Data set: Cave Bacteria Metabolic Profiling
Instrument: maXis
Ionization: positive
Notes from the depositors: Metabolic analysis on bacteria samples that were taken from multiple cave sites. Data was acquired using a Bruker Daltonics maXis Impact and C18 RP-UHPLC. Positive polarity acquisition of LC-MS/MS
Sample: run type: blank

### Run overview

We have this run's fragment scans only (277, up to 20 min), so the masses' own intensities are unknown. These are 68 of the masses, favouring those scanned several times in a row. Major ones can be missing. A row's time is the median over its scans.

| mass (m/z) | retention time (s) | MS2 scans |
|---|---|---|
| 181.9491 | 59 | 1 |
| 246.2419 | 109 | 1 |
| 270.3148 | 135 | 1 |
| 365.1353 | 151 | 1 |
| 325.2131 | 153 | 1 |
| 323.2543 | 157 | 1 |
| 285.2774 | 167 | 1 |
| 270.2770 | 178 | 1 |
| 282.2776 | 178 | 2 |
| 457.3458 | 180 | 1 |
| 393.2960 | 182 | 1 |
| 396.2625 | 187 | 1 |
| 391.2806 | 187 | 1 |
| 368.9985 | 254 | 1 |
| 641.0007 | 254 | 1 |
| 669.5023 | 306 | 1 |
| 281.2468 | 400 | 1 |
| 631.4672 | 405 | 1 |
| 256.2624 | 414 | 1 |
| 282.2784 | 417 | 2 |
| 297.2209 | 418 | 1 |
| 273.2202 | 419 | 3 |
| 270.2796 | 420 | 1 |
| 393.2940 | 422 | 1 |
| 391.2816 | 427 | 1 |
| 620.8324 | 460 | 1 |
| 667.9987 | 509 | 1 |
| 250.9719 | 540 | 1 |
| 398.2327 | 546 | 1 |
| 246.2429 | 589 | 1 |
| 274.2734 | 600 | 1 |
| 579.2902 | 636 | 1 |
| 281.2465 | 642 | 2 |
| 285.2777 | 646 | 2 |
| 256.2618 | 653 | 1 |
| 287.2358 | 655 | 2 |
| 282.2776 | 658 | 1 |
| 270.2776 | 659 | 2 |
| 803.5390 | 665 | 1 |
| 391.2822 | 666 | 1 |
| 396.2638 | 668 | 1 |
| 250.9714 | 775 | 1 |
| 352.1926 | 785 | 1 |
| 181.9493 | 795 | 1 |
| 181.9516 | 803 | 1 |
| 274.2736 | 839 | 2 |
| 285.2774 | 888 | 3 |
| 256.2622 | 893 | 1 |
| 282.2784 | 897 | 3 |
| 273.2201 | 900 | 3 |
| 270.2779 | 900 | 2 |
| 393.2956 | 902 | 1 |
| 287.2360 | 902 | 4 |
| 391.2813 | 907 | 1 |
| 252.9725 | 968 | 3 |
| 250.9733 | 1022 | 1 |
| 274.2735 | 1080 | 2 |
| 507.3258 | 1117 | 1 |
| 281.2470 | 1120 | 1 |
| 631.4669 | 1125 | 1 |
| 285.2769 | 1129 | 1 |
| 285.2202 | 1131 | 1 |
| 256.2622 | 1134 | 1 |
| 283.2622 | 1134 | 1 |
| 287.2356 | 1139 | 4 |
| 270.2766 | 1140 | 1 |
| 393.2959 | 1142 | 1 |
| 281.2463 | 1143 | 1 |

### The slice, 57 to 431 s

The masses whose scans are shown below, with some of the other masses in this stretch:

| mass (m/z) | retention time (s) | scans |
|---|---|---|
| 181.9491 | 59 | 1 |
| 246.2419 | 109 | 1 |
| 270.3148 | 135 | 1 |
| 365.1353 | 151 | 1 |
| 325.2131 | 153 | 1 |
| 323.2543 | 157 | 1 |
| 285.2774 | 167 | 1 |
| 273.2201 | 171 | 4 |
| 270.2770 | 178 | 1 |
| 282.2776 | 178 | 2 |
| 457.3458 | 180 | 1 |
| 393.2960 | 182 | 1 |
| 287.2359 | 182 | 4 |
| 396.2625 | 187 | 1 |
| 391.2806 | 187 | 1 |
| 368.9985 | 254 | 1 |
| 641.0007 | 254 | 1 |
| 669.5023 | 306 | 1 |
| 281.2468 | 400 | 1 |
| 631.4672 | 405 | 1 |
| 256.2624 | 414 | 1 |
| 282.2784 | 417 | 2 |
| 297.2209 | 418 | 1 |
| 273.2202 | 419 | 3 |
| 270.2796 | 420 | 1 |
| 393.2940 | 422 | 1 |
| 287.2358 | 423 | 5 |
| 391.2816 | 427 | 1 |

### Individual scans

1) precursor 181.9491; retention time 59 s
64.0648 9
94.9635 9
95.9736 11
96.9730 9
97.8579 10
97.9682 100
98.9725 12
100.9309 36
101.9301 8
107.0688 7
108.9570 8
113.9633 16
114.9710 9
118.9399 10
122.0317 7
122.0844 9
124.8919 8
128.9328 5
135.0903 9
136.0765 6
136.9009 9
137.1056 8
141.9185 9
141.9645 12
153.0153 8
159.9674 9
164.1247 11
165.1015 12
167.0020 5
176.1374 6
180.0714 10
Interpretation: Likely inorganic or metal-containing ion. This scan alone may not settle the call. Confidence 0.75.

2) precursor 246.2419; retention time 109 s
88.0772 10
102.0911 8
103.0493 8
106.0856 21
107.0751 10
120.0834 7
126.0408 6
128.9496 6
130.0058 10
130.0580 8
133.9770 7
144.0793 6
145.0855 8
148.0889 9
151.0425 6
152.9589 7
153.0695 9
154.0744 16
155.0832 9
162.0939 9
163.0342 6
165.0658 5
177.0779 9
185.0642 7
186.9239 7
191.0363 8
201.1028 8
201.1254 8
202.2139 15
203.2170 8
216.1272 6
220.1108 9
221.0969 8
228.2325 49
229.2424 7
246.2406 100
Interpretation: Ion formula probably C14H32NO2+.

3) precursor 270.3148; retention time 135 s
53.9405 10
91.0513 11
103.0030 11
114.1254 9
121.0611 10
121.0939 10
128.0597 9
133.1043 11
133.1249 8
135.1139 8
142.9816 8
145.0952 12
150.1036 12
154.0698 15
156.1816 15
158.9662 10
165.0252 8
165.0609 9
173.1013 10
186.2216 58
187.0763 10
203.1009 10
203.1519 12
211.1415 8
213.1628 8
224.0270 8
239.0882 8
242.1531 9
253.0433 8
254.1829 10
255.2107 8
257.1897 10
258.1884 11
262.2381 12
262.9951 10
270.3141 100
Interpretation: Ion formula probably C18H40N+.

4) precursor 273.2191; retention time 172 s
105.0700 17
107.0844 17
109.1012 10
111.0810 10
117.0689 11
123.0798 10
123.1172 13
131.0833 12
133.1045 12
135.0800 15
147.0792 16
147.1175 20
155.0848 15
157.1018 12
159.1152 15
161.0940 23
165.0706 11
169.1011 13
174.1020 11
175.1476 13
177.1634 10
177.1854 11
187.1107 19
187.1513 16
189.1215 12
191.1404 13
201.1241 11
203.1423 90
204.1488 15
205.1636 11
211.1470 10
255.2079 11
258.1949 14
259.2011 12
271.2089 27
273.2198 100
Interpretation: Ion formula probably C19H29O+. Confidence 0.87.
Peaks:
- 273.2198 precursor
- 255.2079 C19H27+ (H2O lost)
- 211.1470 C16H19+
- 203.1423 C14H19O+ (C5H10 lost)
- 187.1107 C13H15O+ (C6H14 lost)
- 177.1634 C13H21+ (C6H8O lost)
- 175.1476 C13H19+ (C6H10O lost)
- 159.1152 C12H15+ (C7H14O lost)
- 157.1018 C12H13+ (C7H16O lost)
- 147.1175 C11H15+ (C8H14O lost)
- 147.0792 C10H11O+ (C9H18 lost)
- 135.0800 C9H11O+ (C10H18 lost)
- 123.1172 C9H15+ (C10H14O lost)
- 123.0798 C8H11O+ (C11H18 lost)
- 117.0689 C9H9+ (C10H20O lost)
- 111.0810 C7H11O+ (C12H18 lost)
- 109.1012 C8H13+ (C11H16O lost)
- 107.0844 C8H11+ (C11H18O lost)
- 105.0700 C8H9+ (C11H20O lost)

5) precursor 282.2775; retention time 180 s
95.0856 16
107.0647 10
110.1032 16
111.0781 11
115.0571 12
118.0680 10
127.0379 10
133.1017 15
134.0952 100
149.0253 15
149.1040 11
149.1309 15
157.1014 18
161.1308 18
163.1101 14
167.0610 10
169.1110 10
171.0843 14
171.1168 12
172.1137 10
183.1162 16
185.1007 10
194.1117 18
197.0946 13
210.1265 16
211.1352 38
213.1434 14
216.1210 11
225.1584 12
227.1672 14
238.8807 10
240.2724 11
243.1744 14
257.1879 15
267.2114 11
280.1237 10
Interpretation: Ion formula probably C18H36NO+. This scan alone may not settle the call. Some main peaks are unassigned, so the spectrum may be mixed.

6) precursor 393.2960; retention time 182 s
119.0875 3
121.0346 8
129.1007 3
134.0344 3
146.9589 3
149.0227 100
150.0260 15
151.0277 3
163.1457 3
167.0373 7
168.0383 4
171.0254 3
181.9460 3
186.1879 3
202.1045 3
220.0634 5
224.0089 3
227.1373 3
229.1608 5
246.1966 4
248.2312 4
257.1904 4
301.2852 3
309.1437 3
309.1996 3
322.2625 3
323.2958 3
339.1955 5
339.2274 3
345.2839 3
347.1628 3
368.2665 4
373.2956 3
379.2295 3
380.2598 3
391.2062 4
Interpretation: Ion formula probably C22H42NaO4+. This scan alone may not settle the call.

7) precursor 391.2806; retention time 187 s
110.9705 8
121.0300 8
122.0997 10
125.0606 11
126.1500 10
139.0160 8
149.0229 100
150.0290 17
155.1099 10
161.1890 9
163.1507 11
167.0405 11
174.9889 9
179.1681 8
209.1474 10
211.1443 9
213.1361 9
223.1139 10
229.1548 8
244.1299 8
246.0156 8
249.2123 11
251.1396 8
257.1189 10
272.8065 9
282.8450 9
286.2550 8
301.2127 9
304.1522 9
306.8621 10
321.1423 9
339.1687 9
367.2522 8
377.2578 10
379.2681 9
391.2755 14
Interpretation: Ion formula probably C24H39O4+. This scan alone may not settle the call. Confidence 0.81.
Peaks:
- 149.0229 C8H5O3+
- 125.0606 C7H9O2+
- 121.0300 C7H5O2+

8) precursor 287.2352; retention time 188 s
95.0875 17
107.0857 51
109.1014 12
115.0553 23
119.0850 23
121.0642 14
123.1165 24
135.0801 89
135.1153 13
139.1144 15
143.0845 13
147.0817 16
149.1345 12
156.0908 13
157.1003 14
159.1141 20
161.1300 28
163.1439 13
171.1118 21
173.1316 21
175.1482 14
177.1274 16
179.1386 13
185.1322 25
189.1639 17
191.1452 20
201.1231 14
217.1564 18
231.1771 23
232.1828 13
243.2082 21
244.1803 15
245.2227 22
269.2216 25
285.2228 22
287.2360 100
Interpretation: The ion is C20H31O+. Confidence 0.94.
Peaks:
- 287.2360 precursor
- 243.2082 C18H27+ (C2H4O lost)
- 231.1771 C16H23O+ (C4H8 lost)
- 217.1564 C15H21O+ (C5H10 lost)
- 191.1452 C13H19O+ (C7H12 lost)
- 189.1639 C14H21+ (C6H10O lost)
- 185.1322 C14H17+ (C6H14O lost)
- 177.1274 C12H17O+ (C8H14 lost)
- 175.1482 C13H19+ (C7H12O lost)
- 173.1316 C13H17+ (C7H14O lost)
- 157.1003 C12H13+ (C8H18O lost)
- 149.1345 C11H17+ (C9H14O lost)
- 147.0817 C10H11O+ (C10H20 lost)
- 143.0845 C11H11+ (C9H20O lost)
- 135.1153 C10H15+ (C10H16O lost)
- 135.0801 C9H11O+ (C11H20 lost)
- 123.1165 C9H15+ (C11H16O lost)
- 121.0642 C8H9O+ (C12H22 lost)
- 119.0850 C9H11+ (C11H20O lost)
- 115.0553 C9H7+ (C11H24O lost)
- 109.1014 C8H13+ (C12H18O lost)
- 107.0857 C8H11+ (C12H20O lost)
- 95.0875 C7H11+ (C13H20O lost)

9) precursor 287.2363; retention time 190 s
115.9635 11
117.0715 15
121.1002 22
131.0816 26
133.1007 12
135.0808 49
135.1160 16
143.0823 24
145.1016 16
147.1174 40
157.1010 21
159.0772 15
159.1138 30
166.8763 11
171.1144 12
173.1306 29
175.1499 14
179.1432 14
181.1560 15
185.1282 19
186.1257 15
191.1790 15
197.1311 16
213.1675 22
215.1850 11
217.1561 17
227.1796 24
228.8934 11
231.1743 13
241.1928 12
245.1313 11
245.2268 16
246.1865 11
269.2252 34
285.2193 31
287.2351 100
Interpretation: The ion is C20H31O+. Confidence 0.98.
Peaks:
- 287.2351 precursor
- 269.2252 C20H29+ (H2O lost)
- 245.2268 C18H29+ (C2H2O lost)
- 241.1928 C18H25+ (C2H6O lost)
- 231.1743 C16H23O+ (C4H8 lost)
- 227.1796 C17H23+ (C3H8O lost)
- 191.1790 C14H23+ (C6H8O lost)
- 179.1432 C12H19O+ (C8H12 lost)
- 175.1499 C13H19+ (C7H12O lost)
- 173.1306 C13H17+ (C7H14O lost)
- 157.1010 C12H13+ (C8H18O lost)
- 147.1174 C11H15+ (C9H16O lost)
- 145.1016 C11H13+ (C9H18O lost)
- 135.1160 C10H15+ (C10H16O lost)
- 135.0808 C9H11O+ (C11H20 lost)
- 133.1007 C10H13+ (C10H18O lost)
- 121.1002 C9H13+ (C11H18O lost)
- 117.0715 C9H9+ (C11H22O lost)

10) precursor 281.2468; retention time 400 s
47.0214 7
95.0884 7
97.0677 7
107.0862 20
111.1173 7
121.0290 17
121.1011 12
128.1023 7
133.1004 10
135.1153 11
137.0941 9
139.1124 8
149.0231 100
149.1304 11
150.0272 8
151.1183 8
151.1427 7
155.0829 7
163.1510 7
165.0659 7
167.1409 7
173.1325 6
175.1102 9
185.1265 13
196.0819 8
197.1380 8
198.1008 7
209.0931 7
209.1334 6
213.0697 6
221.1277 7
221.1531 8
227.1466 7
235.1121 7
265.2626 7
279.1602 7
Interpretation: Ion formula probably C18H33O2+. Some main peaks are unassigned, so the spectrum may be mixed.

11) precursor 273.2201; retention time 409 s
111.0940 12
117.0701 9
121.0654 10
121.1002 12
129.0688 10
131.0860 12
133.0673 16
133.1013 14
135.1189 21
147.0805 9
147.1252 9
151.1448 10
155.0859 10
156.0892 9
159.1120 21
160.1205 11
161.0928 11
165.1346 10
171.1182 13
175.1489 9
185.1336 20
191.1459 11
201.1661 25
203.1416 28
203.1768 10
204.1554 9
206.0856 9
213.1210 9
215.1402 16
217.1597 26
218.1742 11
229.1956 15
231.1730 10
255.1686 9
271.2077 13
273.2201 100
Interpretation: Ion formula probably C19H29O+.

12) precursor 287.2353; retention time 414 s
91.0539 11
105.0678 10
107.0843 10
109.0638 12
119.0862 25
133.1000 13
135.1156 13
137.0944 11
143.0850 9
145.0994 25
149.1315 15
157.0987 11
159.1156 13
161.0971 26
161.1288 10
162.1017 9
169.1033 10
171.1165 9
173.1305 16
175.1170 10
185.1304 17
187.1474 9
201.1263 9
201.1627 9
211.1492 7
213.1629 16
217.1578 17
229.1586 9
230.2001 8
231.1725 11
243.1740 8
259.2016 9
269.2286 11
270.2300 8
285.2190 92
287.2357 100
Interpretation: The ion is C20H31O+. Confidence 1.00.
Peaks:
- 287.2357 precursor
- 269.2286 C20H29+ (H2O lost)
- 243.1740 C17H23O+ (C3H8 lost)
- 231.1725 C16H23O+ (C4H8 lost)
- 229.1586 C16H21O+ (C4H10 lost)
- 217.1578 C15H21O+ (C5H10 lost)
- 213.1629 C16H21+ (C4H10O lost)
- 201.1627 C15H21+ (C5H10O lost)
- 201.1263 C14H17O+ (C6H14 lost)
- 187.1474 C14H19+ (C6H12O lost)
- 173.1305 C13H17+ (C7H14O lost)
- 171.1165 C13H15+ (C7H16O lost)
- 161.0971 C11H13O+ (C9H18 lost)
- 159.1156 C12H15+ (C8H16O lost)
- 149.1315 C11H17+ (C9H14O lost)
- 145.0994 C11H13+ (C9H18O lost)
- 143.0850 C11H11+ (C9H20O lost)
- 137.0944 C9H13O+ (C11H18 lost)
- 135.1156 C10H15+ (C10H16O lost)
- 133.1000 C10H13+ (C10H18O lost)
- 119.0862 C9H11+ (C11H20O lost)
- 109.0638 C7H9O+ (C13H22 lost)
- 107.0843 C8H11+ (C12H20O lost)
- 91.0539 C7H7+ (C13H24O lost)

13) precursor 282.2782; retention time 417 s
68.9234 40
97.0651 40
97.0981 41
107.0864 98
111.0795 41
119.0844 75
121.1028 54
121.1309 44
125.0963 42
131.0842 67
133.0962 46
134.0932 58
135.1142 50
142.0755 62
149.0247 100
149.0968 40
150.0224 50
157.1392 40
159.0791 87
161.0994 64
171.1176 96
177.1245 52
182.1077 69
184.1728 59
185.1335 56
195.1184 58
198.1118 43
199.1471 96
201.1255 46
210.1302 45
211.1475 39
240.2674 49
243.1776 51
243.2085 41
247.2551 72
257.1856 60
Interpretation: Ion formula probably C18H36NO+. This scan alone may not settle the call. Some main peaks are unassigned, so the spectrum may be mixed.

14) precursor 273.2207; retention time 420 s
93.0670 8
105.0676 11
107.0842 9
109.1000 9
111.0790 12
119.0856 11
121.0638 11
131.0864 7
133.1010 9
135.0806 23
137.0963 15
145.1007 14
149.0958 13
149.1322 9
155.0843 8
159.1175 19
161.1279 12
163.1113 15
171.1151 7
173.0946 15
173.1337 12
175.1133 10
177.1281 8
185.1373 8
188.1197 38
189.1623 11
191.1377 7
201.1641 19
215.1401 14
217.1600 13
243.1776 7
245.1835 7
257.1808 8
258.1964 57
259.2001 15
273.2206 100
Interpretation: The ion is C19H29O+. Confidence 0.99.
Peaks:
- 273.2206 precursor
- 217.1600 C15H21O+ (C4H8 lost)
- 201.1641 C15H21+ (C4H8O lost)
- 189.1623 C14H21+ (C5H8O lost)
- 177.1281 C12H17O+ (C7H12 lost)
- 175.1133 C12H15O+ (C7H14 lost)
- 173.1337 C13H17+ (C6H12O lost)
- 173.0946 C12H13O+ (C7H16 lost)
- 171.1151 C13H15+ (C6H14O lost)
- 163.1113 C11H15O+ (C8H14 lost)
- 159.1175 C12H15+ (C7H14O lost)
- 149.1322 C11H17+ (C8H12O lost)
- 149.0958 C10H13O+ (C9H16 lost)
- 145.1007 C11H13+ (C8H16O lost)
- 137.0963 C9H13O+ (C10H16 lost)
- 135.0806 C9H11O+ (C10H18 lost)
- 133.1010 C10H13+ (C9H16O lost)
- 131.0864 C10H11+ (C9H18O lost)
- 121.0638 C8H9O+ (C11H20 lost)
- 119.0856 C9H11+ (C10H18O lost)
- 111.0790 C7H11O+ (C12H18 lost)
- 109.1000 C8H13+ (C11H16O lost)
- 107.0842 C8H11+ (C11H18O lost)

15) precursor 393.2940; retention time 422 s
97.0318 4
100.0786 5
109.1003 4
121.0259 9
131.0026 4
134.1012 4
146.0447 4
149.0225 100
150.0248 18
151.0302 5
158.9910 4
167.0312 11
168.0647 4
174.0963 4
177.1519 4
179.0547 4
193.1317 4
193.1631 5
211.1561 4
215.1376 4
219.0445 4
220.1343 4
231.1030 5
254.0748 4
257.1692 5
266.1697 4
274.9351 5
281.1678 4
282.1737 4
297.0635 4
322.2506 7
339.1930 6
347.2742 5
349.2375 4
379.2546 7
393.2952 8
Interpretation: Ion formula probably C22H42NaO4+. This scan alone may not settle the call.

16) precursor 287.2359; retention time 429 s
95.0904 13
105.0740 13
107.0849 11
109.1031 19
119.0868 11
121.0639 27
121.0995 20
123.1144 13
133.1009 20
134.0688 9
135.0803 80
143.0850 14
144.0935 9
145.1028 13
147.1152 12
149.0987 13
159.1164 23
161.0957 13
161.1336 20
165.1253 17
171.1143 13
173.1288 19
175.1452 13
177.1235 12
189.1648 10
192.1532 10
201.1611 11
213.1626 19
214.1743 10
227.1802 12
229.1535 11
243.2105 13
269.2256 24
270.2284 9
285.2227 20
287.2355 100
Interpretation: The ion is C20H31O+. Confidence 0.99.
Peaks:
- 287.2355 precursor
- 269.2256 C20H29+ (H2O lost)
- 243.2105 C18H27+ (C2H4O lost)
- 227.1802 C17H23+ (C3H8O lost)
- 213.1626 C16H21+ (C4H10O lost)
- 189.1648 C14H21+ (C6H10O lost)
- 161.1336 C12H17+ (C8H14O lost)
- 161.0957 C11H13O+ (C9H18 lost)
- 159.1164 C12H15+ (C8H16O lost)
- 147.1152 C11H15+ (C9H16O lost)
- 145.1028 C11H13+ (C9H18O lost)
- 143.0850 C11H11+ (C9H20O lost)
- 135.0803 C9H11O+ (C11H20 lost)
- 133.1009 C10H13+ (C10H18O lost)
- 121.0995 C9H13+ (C11H18O lost)
- 121.0639 C8H9O+ (C12H22 lost)
- 119.0868 C9H11+ (C11H20O lost)
- 109.1031 C8H13+ (C12H18O lost)
- 107.0849 C8H11+ (C12H20O lost)

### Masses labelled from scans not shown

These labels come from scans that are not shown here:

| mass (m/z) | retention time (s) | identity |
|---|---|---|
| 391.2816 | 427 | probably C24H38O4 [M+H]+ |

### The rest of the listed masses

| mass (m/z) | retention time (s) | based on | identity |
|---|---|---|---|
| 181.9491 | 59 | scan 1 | probably an inorganic or metal-containing ion |
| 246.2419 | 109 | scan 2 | tentatively C14H32NO2+ |
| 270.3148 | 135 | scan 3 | tentatively C18H40N+ |
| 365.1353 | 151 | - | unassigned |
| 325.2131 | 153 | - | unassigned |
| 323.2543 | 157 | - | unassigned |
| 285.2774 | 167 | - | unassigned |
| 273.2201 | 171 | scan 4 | tentatively C19H29O+ |
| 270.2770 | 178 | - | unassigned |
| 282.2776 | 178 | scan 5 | tentatively C18H36NO+ (the spectrum may be mixed) |
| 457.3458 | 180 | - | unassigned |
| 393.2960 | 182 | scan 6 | tentatively C22H42NaO4+ |
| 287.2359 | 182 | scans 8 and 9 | C20H31O+ |
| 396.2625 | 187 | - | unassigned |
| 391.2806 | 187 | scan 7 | tentatively C24H39O4+ |
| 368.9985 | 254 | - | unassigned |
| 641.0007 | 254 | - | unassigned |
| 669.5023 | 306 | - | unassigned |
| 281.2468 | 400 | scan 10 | tentatively C18H33O2+ (the spectrum may be mixed) |
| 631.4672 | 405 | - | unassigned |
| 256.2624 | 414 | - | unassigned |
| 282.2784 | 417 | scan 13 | tentatively C18H36NO+ (the spectrum may be mixed) |
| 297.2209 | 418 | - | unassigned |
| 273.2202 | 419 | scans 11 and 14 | tentatively C19H29O+ |
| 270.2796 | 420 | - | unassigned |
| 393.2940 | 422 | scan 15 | tentatively C22H42NaO4+ |
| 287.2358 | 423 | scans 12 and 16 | C20H31O+ |